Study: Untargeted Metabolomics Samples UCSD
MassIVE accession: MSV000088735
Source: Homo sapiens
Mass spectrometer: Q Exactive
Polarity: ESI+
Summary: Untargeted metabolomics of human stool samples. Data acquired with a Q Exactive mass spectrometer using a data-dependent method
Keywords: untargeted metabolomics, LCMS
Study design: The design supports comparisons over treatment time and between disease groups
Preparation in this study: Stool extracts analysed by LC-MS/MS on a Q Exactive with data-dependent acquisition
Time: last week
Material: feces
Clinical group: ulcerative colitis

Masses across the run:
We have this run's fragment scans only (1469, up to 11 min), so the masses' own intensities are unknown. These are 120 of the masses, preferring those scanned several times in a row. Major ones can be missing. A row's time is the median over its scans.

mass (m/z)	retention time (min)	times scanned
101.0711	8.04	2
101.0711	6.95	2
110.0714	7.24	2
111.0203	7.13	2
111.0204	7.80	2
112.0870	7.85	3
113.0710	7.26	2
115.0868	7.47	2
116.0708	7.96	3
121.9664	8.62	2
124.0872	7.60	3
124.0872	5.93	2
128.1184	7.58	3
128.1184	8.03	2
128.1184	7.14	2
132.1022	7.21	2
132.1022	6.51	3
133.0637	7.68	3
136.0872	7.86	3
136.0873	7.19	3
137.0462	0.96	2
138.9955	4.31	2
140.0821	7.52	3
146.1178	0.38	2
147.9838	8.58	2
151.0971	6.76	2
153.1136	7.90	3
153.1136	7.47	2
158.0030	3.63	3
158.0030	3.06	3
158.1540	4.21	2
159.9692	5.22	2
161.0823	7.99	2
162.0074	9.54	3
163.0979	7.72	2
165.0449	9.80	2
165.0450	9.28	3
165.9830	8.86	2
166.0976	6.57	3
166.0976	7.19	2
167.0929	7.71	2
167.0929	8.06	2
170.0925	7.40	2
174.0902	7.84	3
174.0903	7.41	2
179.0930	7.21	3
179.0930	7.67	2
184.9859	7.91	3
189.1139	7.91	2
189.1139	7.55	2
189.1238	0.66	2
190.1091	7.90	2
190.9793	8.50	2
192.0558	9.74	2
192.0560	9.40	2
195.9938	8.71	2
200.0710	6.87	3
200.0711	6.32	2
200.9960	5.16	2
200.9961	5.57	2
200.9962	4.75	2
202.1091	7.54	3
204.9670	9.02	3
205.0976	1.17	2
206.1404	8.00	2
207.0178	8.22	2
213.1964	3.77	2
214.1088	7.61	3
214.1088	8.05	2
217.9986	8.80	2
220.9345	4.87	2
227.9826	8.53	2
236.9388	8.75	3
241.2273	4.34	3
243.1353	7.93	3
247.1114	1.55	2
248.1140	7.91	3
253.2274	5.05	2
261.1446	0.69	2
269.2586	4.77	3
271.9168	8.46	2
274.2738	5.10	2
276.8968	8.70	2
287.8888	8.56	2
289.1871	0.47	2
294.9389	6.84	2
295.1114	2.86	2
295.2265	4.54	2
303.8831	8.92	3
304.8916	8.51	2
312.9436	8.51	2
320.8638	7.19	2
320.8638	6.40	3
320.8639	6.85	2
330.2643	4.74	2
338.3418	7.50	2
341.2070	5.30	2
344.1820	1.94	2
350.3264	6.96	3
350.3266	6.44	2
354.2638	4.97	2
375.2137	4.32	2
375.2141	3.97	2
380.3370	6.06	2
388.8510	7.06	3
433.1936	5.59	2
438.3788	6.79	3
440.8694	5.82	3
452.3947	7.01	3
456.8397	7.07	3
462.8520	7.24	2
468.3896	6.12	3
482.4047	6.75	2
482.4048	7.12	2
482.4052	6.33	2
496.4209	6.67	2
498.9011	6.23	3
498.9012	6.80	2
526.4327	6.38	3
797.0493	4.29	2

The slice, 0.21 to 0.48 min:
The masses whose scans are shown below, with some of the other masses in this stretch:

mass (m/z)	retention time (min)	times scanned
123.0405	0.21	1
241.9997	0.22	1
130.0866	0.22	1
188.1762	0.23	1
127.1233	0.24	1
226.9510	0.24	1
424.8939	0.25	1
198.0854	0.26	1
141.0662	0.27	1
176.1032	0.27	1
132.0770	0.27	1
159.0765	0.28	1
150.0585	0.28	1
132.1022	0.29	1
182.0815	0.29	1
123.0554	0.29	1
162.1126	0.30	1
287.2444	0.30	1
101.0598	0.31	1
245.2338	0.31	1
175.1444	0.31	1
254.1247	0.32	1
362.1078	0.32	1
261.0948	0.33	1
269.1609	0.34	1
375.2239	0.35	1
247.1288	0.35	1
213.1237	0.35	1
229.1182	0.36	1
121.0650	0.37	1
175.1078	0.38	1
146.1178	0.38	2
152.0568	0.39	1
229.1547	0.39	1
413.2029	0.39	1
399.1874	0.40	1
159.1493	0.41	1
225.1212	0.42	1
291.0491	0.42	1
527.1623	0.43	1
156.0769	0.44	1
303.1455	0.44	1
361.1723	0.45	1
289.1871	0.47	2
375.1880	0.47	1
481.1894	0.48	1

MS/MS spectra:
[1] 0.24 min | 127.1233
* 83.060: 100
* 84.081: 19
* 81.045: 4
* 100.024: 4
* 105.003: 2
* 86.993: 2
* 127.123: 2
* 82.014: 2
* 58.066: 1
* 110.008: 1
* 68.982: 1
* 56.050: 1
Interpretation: Ion C7H15N2+, likely [M+H]+ of C7H14N2; structure open.
Fragment ions: m/z 83.060 C4H7N2+ (loss of C3H8); m/z 84.081 C5H10N+ (loss of C2H5N); m/z 127.123 C7H15N2+ precursor

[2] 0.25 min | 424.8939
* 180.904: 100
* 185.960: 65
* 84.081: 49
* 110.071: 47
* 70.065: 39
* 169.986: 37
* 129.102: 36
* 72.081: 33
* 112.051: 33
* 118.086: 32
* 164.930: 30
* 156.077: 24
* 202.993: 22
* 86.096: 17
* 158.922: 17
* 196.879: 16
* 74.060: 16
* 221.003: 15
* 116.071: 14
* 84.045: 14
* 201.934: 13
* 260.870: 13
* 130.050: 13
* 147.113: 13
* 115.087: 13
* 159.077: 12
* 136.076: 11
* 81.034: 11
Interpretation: Fragments with one fitting formula: 159.077 C6H11N2O3+, 156.077 C6H10N3O2+, 147.113 C6H15N2O2+, 136.076 C8H10NO+, 130.050 C5H8NO3+, 129.102 C6H13N2O+, 118.086 C5H12NO2+, 116.071 C5H10NO2+, 115.087 C5H11N2O+, 112.051 C4H6N3O+, 110.071 C5H8N3+, 86.096 C5H12N+, 84.081 C5H10N+, 84.045 C4H6NO+, 81.034 C5H5O+, 74.060 C3H8NO+, 72.081 C4H10N+, 70.065 C4H8N+.

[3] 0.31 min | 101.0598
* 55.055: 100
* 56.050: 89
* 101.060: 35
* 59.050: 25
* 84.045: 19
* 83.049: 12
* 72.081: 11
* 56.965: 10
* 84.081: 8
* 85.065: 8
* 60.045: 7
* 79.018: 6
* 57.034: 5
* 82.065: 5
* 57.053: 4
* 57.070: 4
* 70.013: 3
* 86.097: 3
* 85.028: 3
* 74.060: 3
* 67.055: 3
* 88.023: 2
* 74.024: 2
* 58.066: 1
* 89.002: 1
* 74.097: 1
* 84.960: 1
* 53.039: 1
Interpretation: Ion C5H9O2+, likely [M+H]+ of C5H8O2; structure open.
Fragment ions: m/z 55.055 C4H7+ (loss of CH2O2); m/z 57.034 C3H5O+ (loss of C2H4O); m/z 59.050 C3H7O+ (loss of C2H2O); m/z 83.049 C5H7O+ (loss of H2O); m/z 101.060 C5H9O2+ precursor
Possible structures for C5H8O2 [M+H]+ (probability): 5-valerolactone, O=C1CCCCO1, p=0.24; 4-pentenoic acid, C=CCCC(=O)O, p=0.05; Gamma-Valerolactone, CC1CCC(=O)O1, p=0.05; Glutaraldehyde, O=CCCCC=O, p=0.03; something else, p=0.63

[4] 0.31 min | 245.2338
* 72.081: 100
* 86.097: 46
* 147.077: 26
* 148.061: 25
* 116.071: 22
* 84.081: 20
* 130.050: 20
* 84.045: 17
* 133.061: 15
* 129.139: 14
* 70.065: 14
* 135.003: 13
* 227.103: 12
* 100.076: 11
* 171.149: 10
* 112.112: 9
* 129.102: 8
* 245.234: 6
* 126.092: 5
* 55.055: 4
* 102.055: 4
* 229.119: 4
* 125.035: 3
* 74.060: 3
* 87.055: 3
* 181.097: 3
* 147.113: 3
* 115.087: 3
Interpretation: Likely N1-acetylspermine, CC(=O)NCCCNCCCCNCCCN (C12H28N4O, [M+H]+). Likely class: Carboxylic acids and derivatives. A better scan would help confirm this.
Fragment ions: m/z 55.055 C4H7+; m/z 70.065 C4H8N+; m/z 72.081 C4H10N+; m/z 84.045 C4H6NO+; m/z 84.081 C5H10N+; m/z 86.097 C5H12N+; m/z 100.076 C5H10NO+; m/z 112.112 C7H14N+; m/z 126.092 C7H12NO+; m/z 129.102 C6H13N2O+; m/z 129.139 C7H17N2+; m/z 171.149 C9H19N2O+ (loss of C3H10N2); m/z 245.234 C12H29N4O+ precursor
Possible structures for C12H28N4O [M+H]+ (probability): N1-acetylspermine, CC(=O)NCCCNCCCCNCCCN, p=0.87; something else, p=0.13

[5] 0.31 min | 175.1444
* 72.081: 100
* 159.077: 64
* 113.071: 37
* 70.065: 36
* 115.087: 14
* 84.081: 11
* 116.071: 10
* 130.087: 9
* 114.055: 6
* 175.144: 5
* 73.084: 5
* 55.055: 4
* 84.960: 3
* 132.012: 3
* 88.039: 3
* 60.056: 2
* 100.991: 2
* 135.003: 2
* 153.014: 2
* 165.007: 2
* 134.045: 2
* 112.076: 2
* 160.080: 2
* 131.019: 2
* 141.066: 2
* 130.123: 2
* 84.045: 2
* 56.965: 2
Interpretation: The ion is C8H19N2O2+.
Fragment ions: m/z 55.055 C4H7+; m/z 70.065 C4H8N+; m/z 72.081 C4H10N+; m/z 84.081 C5H10N+ (loss of C3H9NO2); m/z 113.071 C5H9N2O+; m/z 115.087 C5H11N2O+ (loss of C3H8O); m/z 116.071 C5H10NO2+ (loss of C3H9N); m/z 130.087 C6H12NO2+ (loss of C2H7N); m/z 175.144 C8H19N2O2+ precursor

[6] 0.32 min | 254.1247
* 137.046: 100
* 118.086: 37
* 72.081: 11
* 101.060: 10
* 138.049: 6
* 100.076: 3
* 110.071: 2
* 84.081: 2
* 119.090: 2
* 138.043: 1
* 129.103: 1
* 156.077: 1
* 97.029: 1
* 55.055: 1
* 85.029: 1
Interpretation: Best ion formula, uncertain: C10H16N5O3+.
Fragment ions: m/z 72.081 C4H10N+; m/z 101.060 C5H9O2+; m/z 118.086 C5H12NO2+; m/z 137.046 C5H5N4O+

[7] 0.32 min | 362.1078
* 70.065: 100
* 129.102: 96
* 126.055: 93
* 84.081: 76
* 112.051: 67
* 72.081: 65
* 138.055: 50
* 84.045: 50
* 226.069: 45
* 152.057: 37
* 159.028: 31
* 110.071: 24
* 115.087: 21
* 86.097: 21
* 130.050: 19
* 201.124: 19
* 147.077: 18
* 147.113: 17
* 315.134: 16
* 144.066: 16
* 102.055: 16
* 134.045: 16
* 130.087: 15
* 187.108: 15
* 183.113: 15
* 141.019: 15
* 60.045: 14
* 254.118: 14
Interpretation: Neutral losses: C8H13NO5 to 159.028. Fragments with one fitting formula: 147.113 C6H15N2O2+, 147.077 C5H11N2O3+, 144.066 C6H10NO3+, 141.019 C6H5O4+, 138.055 C7H8NO2+, 130.087 C6H12NO2+, 130.050 C5H8NO3+, 129.102 C6H13N2O+, 126.055 C6H8NO2+, 115.087 C5H11N2O+, 112.051 C4H6N3O+, 110.071 C5H8N3+, 102.055 C4H8NO2+, 86.097 C5H12N+, 84.081 C5H10N+, 84.045 C4H6NO+, 72.081 C4H10N+, 70.065 C4H8N+, 60.045 C2H6NO+.

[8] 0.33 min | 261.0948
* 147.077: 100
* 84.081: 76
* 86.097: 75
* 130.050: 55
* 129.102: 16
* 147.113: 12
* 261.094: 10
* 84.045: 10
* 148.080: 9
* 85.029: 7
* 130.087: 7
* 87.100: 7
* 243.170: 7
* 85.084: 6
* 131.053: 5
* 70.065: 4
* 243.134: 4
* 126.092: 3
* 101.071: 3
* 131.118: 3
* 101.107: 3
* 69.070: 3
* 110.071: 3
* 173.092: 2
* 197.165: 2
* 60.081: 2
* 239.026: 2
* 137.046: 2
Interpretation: Fragments with one fitting formula: 130.087 C6H12NO2+, 130.050 C5H8NO3+, 129.102 C6H13N2O+, 86.097 C5H12N+, 85.029 C4H5O2+, 84.081 C5H10N+, 84.045 C4H6NO+.

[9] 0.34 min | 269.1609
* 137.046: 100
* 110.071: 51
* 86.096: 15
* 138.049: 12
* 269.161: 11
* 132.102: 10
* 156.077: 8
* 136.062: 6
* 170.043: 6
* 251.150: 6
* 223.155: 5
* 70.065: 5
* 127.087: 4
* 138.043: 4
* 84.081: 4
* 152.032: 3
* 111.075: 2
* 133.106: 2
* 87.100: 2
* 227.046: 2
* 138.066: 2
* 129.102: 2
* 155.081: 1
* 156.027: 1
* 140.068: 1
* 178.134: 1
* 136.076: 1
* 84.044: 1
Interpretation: Ion C12H21N4O3+, likely [M+H]+ of C12H20N4O3; structure open. Likely class: Carboxylic acids and derivatives.
Fragment ions: m/z 70.065 C4H8N+; m/z 86.096 C5H12N+; m/z 110.071 C5H8N3+; m/z 127.087 C6H11N2O+; m/z 132.102 C6H14NO2+; m/z 137.046 C5H5N4O+; m/z 156.077 C6H10N3O2+; m/z 223.155 C11H19N4O+ (loss of CH2O2); m/z 251.150 C12H19N4O2+ (loss of H2O); m/z 269.161 C12H21N4O3+ precursor
Possible structures for C12H20N4O3 [M+H]+ (probability): Histidinyl-Isoleucine, CCC(C)C(NC(=O)C(N)Cc1c[nH]cn1)C(=O)O, p=0.12; Histidinyl-Leucine, CC(C)CC(NC(=O)C(N)Cc1c[nH]cn1)C(=O)O, p=0.10; something else, p=0.78

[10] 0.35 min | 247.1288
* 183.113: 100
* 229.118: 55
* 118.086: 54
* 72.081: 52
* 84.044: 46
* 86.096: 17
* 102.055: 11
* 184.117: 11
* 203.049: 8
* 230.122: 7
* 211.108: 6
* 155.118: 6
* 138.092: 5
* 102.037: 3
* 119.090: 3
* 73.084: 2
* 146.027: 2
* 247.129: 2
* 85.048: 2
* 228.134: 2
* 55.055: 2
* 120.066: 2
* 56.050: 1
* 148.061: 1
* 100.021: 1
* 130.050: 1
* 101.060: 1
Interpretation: [M+H]+ of C10H18N2O5; a weak lead is H-glu-val-oh, CC(C)C(NC(=O)C(N)CCC(=O)O)C(=O)O or something close to it. Likely class: Carboxylic acids and derivatives.
Fragment ions: m/z 72.081 C4H10N+; m/z 84.044 C4H6NO+; m/z 86.096 C5H12N+; m/z 102.055 C4H8NO2+; m/z 118.086 C5H12NO2+; m/z 138.092 C8H12NO+; m/z 155.118 C8H15N2O+ (loss of C2H4O4); m/z 183.113 C9H15N2O2+ (loss of CH2O2 + H2O); m/z 211.108 C10H15N2O3+ (loss of 2 H2O); m/z 229.118 C10H17N2O4+ (loss of H2O); m/z 247.129 C10H19N2O5+ precursor

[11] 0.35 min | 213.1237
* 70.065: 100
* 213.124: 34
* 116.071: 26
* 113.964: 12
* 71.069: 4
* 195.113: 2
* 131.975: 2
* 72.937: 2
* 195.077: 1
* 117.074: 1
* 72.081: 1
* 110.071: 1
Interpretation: Likely Pro-Pro, O=C(O)C1CCCN1C(=O)C1CCCN1 or a close isomer (C10H16N2O3, [M+H]+). Likely class: Carboxylic acids and derivatives.
Fragment ions: m/z 70.065 C4H8N+; m/z 116.071 C5H10NO2+ (loss of C5H7NO); m/z 213.124 C10H17N2O3+ precursor

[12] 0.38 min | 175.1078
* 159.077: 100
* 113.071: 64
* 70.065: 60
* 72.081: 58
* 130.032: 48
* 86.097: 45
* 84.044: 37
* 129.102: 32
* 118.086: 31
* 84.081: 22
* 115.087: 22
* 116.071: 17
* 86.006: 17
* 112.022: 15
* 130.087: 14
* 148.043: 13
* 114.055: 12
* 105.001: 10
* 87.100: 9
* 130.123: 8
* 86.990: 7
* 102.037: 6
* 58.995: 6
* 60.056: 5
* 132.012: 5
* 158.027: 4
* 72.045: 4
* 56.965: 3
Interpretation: [M+H]+ of C7H14N2O3; a weak lead is Gly-Val, CC(C)C(NC(=O)CN)C(=O)O or something close to it. Likely class: Carboxylic acids and derivatives.
Fragment ions: m/z 70.065 C4H8N+; m/z 72.045 C3H6NO+; m/z 72.081 C4H10N+; m/z 84.044 C4H6NO+ (loss of C3H9NO2); m/z 84.081 C5H10N+ (loss of C2H5NO3); m/z 86.097 C5H12N+ (loss of C2H3NO3); m/z 113.071 C5H9N2O+ (loss of C2H6O2); m/z 114.055 C5H8NO2+ (loss of C2H7NO); m/z 115.087 C5H11N2O+ (loss of C2H4O2); m/z 116.071 C5H10NO2+ (loss of C2H5NO); m/z 118.086 C5H12NO2+ (loss of C2H3NO); m/z 129.102 C6H13N2O+ (loss of CH2O2); m/z 130.087 C6H12NO2+ (loss of CH3NO); m/z 159.077 C6H11N2O3+ (loss of CH4)
Possible structures for C7H14N2O3 [M+H]+ (probability): Gly-Val, CC(C)C(NC(=O)CN)C(=O)O, p=0.43; something else, p=0.57

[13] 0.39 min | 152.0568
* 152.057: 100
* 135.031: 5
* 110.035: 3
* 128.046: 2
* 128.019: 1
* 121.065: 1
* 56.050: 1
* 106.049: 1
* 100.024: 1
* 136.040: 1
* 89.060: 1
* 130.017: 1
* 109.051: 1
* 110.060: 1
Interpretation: The ion is C5H6N5O+.
Fragment ions: m/z 56.050 C3H6N+ (loss of C2N4O); m/z 109.051 C4H5N4+ (loss of HNCO); m/z 110.035 C4H4N3O+ (loss of CH2N2); m/z 135.031 C5H3N4O+ (loss of NH3); m/z 152.057 C5H6N5O+ precursor

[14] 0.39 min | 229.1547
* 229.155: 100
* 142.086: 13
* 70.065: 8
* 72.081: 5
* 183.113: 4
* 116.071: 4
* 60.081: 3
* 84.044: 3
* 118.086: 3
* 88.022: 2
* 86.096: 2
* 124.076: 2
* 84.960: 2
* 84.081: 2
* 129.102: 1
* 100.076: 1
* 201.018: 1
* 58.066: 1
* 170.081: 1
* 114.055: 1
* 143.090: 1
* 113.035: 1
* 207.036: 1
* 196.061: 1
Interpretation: Tentatively Tmap, CC(C(=O)N1CCCC1C(=O)[O-])[N+](C)(C)C (C11H21N2O3, [M]+). Likely class: Carboxylic acids and derivatives.
Fragment ions: m/z 58.066 C3H8N+; m/z 60.081 C3H10N+; m/z 70.065 C4H8N+; m/z 72.081 C4H10N+; m/z 84.044 C4H6NO+; m/z 84.081 C5H10N+; m/z 86.096 C5H12N+; m/z 100.076 C5H10NO+; m/z 113.035 C4H5N2O2+; m/z 114.055 C5H8NO2+; m/z 116.071 C5H10NO2+; m/z 118.086 C5H12NO2+; m/z 124.076 C7H10NO+; m/z 129.102 C6H13N2O+; m/z 142.086 C7H12NO2+ (loss of C4H9NO); m/z 170.081 C8H12NO3+ (loss of C3H9N); m/z 183.113 C9H15N2O2+ (loss of C2H6O); m/z 229.155 C11H21N2O3+ precursor
Possible structures for C11H20N2O3 [M]+ (probability): Tmap, CC(C(=O)N1CCCC1C(=O)[O-])[N+](C)(C)C, p=0.68; something else, p=0.32

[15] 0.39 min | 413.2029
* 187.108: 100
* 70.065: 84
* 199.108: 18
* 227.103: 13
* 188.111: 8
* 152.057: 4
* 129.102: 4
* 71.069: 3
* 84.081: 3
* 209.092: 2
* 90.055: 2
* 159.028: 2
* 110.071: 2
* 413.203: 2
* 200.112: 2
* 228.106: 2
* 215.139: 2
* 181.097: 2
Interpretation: Ion C18H29N4O7+, likely [M+H]+ of C18H28N4O7; structure open. Likely class: Polypeptides.
Fragment ions: m/z 70.065 C4H8N+; m/z 187.108 C8H15N2O3+; m/z 199.108 C9H15N2O3+; m/z 227.103 C10H15N2O4+; m/z 413.203 C18H29N4O7+ precursor
Possible structures for C18H28N4O7 [M+H]+ (probability): CC(NC(=O)C1CCCN1C(=O)C(CCC(=O)O)NC(=O)C1CCCN1)C(=O)O (in silico), p=0.20; something else, p=0.80

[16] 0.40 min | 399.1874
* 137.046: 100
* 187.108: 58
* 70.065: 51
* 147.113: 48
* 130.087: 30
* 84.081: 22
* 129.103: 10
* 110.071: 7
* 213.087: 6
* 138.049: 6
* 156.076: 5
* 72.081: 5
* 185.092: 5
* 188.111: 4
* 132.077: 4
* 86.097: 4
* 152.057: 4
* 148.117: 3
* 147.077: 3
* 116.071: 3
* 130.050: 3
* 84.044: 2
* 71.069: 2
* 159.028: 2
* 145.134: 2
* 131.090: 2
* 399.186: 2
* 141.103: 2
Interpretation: Tentative formulas, best first: C17H27N4O7+ 0.29. Fragments with one fitting formula: 156.076 C6H10N3O2+, 147.113 C6H15N2O2+, 137.046 C5H5N4O+, 130.087 C6H12NO2+, 129.103 C6H13N2O+, 110.071 C5H8N3+, 84.081 C5H10N+, 72.081 C4H10N+, 70.065 C4H8N+.

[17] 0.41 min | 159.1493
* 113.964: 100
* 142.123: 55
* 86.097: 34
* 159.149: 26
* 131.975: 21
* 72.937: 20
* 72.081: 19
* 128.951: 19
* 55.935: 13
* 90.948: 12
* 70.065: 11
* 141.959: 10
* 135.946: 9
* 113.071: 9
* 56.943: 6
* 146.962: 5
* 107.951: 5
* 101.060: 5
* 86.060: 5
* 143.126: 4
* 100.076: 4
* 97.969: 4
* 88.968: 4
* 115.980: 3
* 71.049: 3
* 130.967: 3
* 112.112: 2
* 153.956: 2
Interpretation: Likely C3:0 Cadaverine, CCC(=O)NCCCCCN (C8H18N2O, [M+H]+). Much of the strong signal is not assigned to this ion.

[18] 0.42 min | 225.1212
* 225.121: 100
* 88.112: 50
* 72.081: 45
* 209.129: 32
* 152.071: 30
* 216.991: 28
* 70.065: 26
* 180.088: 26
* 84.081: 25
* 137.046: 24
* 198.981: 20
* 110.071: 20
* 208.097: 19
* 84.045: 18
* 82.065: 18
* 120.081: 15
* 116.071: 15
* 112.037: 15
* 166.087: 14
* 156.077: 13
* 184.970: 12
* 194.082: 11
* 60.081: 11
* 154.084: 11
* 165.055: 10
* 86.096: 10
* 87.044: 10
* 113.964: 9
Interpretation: Best ion formula, uncertain: C9H18N2NaO3+. A better scan would help confirm this.
Fragment ions: m/z 60.081 C3H10N+; m/z 70.065 C4H8N+; m/z 72.081 C4H10N+; m/z 82.065 C5H8N+; m/z 84.045 C4H6NO+; m/z 84.081 C5H10N+; m/z 86.096 C5H12N+; m/z 87.044 C4H7O2+; m/z 88.112 C5H14N+; m/z 112.037 C3H7NNaO2+; m/z 116.071 C5H10NO2+; m/z 120.081 C8H10N+; m/z 152.071 C8H10NO2+; m/z 154.084 C6H13NNaO2+ (loss of C3H5NO); m/z 166.087 C9H12NO2+; m/z 225.121 C9H18N2NaO3+ precursor
Possible structures for C9H18N2O3 [M+Na]+ (probability): Ala-Leu, CC(C)CC(NC(=O)C(C)N)C(=O)O, p=0.06; Leu-ala, CC(C)CC(N)C(=O)NC(C)C(=O)O, p=0.03; Ala-Ile, CCC(C)C(NC(=O)C(C)N)C(=O)O, p=0.03; something else, p=0.88

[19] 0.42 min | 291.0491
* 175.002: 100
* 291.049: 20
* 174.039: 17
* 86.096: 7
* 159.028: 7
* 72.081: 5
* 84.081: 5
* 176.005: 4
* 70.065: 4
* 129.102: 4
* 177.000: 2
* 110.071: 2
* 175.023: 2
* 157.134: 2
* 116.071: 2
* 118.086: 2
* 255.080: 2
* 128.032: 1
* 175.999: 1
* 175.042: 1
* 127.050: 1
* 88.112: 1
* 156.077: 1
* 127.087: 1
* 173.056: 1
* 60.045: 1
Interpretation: [M+K]+ of C10H12N4O4; a weak lead is Deoxyinosine, O=c1[nH]cnc2c1ncn2C1CC(O)C(CO)O1 or something close to it. Another ion of the same compound would help confirm this.
Fragment ions: m/z 70.065 C4H8N+; m/z 72.081 C4H10N+; m/z 84.081 C5H10N+; m/z 174.039 C4H6N4O4+•; m/z 291.049 C10H12KN4O4+ precursor

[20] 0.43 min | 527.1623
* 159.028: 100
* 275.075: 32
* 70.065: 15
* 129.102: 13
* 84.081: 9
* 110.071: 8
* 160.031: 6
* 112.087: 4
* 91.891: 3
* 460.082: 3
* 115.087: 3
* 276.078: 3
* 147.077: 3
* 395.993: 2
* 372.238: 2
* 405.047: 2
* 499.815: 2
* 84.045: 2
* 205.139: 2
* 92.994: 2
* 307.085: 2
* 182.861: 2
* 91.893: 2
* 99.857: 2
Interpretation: Elutes with scan 19, and the two masses fit one molecule, C10H12N4O4, as [M+K]+ there and [2M+Na]+ here. From this scan alone: Fragments with one fitting formula: 129.102 C6H13N2O+, 110.071 C5H8N3+, 84.081 C5H10N+, 70.065 C4H8N+.

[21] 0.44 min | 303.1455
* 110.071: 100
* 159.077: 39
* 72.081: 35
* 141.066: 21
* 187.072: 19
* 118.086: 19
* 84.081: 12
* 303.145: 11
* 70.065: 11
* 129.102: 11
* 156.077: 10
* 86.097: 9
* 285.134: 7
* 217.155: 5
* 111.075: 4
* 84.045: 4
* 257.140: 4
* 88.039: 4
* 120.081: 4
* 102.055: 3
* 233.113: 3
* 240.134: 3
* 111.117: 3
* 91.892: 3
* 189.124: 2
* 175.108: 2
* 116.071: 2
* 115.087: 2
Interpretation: [M+H]+ of C15H18N4O3; a weak lead is Histidinyl-Phenylalanine, NC(Cc1cnc[nH]1)C(=O)NC(Cc1ccccc1)C(=O)O or something close to it. Likely class: Carboxylic acids and derivatives.
Fragment ions: m/z 70.065 C4H8N+; m/z 72.081 C4H10N+; m/z 84.045 C4H6NO+; m/z 84.081 C5H10N+; m/z 86.097 C5H12N+; m/z 88.039 C3H6NO2+; m/z 110.071 C5H8N3+; m/z 118.086 C5H12NO2+; m/z 129.102 C6H13N2O+; m/z 141.066 C6H9N2O2+; m/z 156.077 C6H10N3O2+; m/z 159.077 C6H11N2O3+; m/z 257.140 C14H17N4O+ (loss of CH2O2); m/z 285.134 C15H17N4O2+ (loss of H2O); m/z 303.145 C15H19N4O3+ precursor
Possible structures for C15H18N4O3 [M+H]+ (probability): Histidinyl-Phenylalanine, NC(Cc1cnc[nH]1)C(=O)NC(Cc1ccccc1)C(=O)O, p=0.14; Phe-his, NC(Cc1ccccc1)C(=O)NC(Cc1cnc[nH]1)C(=O)O, p=0.06; something else, p=0.80

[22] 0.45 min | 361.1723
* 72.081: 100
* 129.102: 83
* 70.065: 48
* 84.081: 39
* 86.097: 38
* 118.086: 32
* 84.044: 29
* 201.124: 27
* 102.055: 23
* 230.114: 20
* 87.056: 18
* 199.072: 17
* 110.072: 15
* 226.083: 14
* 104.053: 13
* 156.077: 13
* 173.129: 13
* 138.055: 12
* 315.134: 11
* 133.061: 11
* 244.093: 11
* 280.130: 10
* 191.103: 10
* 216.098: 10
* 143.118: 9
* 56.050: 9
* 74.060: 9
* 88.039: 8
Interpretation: Best ion formula, uncertain: C14H25N4O7+.
Fragment ions: m/z 56.050 C3H6N+; m/z 70.065 C4H8N+; m/z 72.081 C4H10N+; m/z 74.060 C3H8NO+; m/z 84.044 C4H6NO+; m/z 84.081 C5H10N+; m/z 86.097 C5H12N+; m/z 87.056 C3H7N2O+; m/z 88.039 C3H6NO2+; m/z 102.055 C4H8NO2+; m/z 110.072 C5H8N3+; m/z 118.086 C5H12NO2+; m/z 129.102 C6H13N2O+; m/z 133.061 C4H9N2O3+; m/z 138.055 C7H8NO2+; m/z 143.118 C7H15N2O+; m/z 156.077 C6H10N3O2+; m/z 173.129 C8H17N2O2+; m/z 191.103 C7H15N2O4+; m/z 199.072 C8H11N2O4+; m/z 201.124 C9H17N2O3+; m/z 216.098 C8H14N3O4+; m/z 226.083 C9H12N3O4+; m/z 230.114 C9H16N3O4+; m/z 244.093 C9H14N3O5+; m/z 280.130 C13H18N3O4+
Possible structures for C14H24N4O7 [M+H]+ (probability): Glu-Val-Asn, CC(C)C(NC(=O)C(N)CCC(=O)O)C(=O)NC(CC(N)=O)C(=O)O, p=0.08; Val-Glu-Asn, CC(C)C(N)C(=O)NC(CCC(=O)O)C(=O)NC(CC(N)=O)C(=O)O, p=0.05; CC(O)C(=O)NCC(=O)NC(C(=O)NC(CC(N)=O)C(=O)O)C(C)C (in silico), p=0.03; something else, p=0.84

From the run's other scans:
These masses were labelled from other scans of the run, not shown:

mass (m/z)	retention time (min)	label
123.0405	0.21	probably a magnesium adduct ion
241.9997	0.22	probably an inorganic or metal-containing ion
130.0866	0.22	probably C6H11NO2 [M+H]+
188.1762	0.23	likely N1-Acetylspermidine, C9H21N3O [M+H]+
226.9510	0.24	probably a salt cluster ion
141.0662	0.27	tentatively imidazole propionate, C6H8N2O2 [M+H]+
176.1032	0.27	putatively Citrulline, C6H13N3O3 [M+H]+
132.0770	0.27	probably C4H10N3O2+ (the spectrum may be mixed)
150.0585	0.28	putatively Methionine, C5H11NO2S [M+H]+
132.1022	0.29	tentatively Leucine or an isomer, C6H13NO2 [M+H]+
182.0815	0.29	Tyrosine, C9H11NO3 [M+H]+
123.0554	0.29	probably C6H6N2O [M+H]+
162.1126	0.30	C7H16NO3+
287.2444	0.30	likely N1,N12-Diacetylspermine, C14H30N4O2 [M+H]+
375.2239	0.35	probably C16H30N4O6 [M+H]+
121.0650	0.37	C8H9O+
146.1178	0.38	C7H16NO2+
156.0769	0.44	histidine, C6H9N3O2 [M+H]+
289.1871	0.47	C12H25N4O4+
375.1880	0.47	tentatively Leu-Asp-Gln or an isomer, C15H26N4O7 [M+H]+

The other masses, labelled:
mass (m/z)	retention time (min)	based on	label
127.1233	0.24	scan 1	probably C7H14N2 [M+H]+
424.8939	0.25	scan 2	unlabelled
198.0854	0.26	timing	probably [M+Na]+ of the molecule that gives 176.1032 (putatively Citrulline)
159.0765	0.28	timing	probably [M+H-NH3]+ of the molecule that gives 176.1032 (putatively Citrulline)
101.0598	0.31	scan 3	probably C5H8O2 [M+H]+
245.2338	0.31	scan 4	likely N1-acetylspermine, C12H28N4O [M+H]+
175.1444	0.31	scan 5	C8H19N2O2+
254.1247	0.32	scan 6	tentatively C10H16N5O3+
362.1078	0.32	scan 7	unlabelled
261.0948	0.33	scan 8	unlabelled
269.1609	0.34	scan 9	probably C12H20N4O3 [M+H]+
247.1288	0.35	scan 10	tentatively H-glu-val-oh or an isomer, C10H18N2O5 [M+H]+
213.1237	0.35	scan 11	likely Pro-Pro or an isomer, C10H16N2O3 [M+H]+
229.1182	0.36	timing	probably [M+H-H2O]+ of the molecule that gives 247.1288 (tentatively H-glu-val-oh or an isomer)
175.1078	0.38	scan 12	tentatively Gly-Val or an isomer, C7H14N2O3 [M+H]+
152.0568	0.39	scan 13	C5H6N5O+
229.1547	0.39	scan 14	tentatively Tmap, C11H21N2O3 [M]+
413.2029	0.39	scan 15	probably C18H28N4O7 [M+H]+
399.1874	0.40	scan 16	unlabelled
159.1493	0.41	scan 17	likely C3:0 Cadaverine, C8H18N2O [M+H]+ (the spectrum may be mixed)
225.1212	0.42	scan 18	tentatively C9H18N2NaO3+
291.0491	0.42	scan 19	tentatively Deoxyinosine or an isomer, C10H12N4O4 [M+K]+
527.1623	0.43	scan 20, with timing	probably [2M+Na]+ of the molecule that gives 291.0491 (tentatively Deoxyinosine or an isomer)
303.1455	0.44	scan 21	tentatively Histidinyl-Phenylalanine or an isomer, C15H18N4O3 [M+H]+
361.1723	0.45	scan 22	tentatively C14H25N4O7+
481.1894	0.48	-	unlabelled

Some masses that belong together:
- At 0.27 min, 3 masses probably come from one molecule, putatively Citrulline (C6H13N3O3): 176.1032 [M+H]+, 198.0854 [M+Na]+ and 159.0765 [M+H-NH3]+.
- At 0.35 min, 2 masses probably come from one molecule, tentatively H-glu-val-oh or an isomer (C10H18N2O5): 247.1288 [M+H]+ and 229.1182 [M+H-H2O]+.
- At 0.42 min, 2 masses probably come from one molecule, tentatively Deoxyinosine or an isomer (C10H12N4O4): 291.0491 [M+K]+ and 527.1623 [2M+Na]+.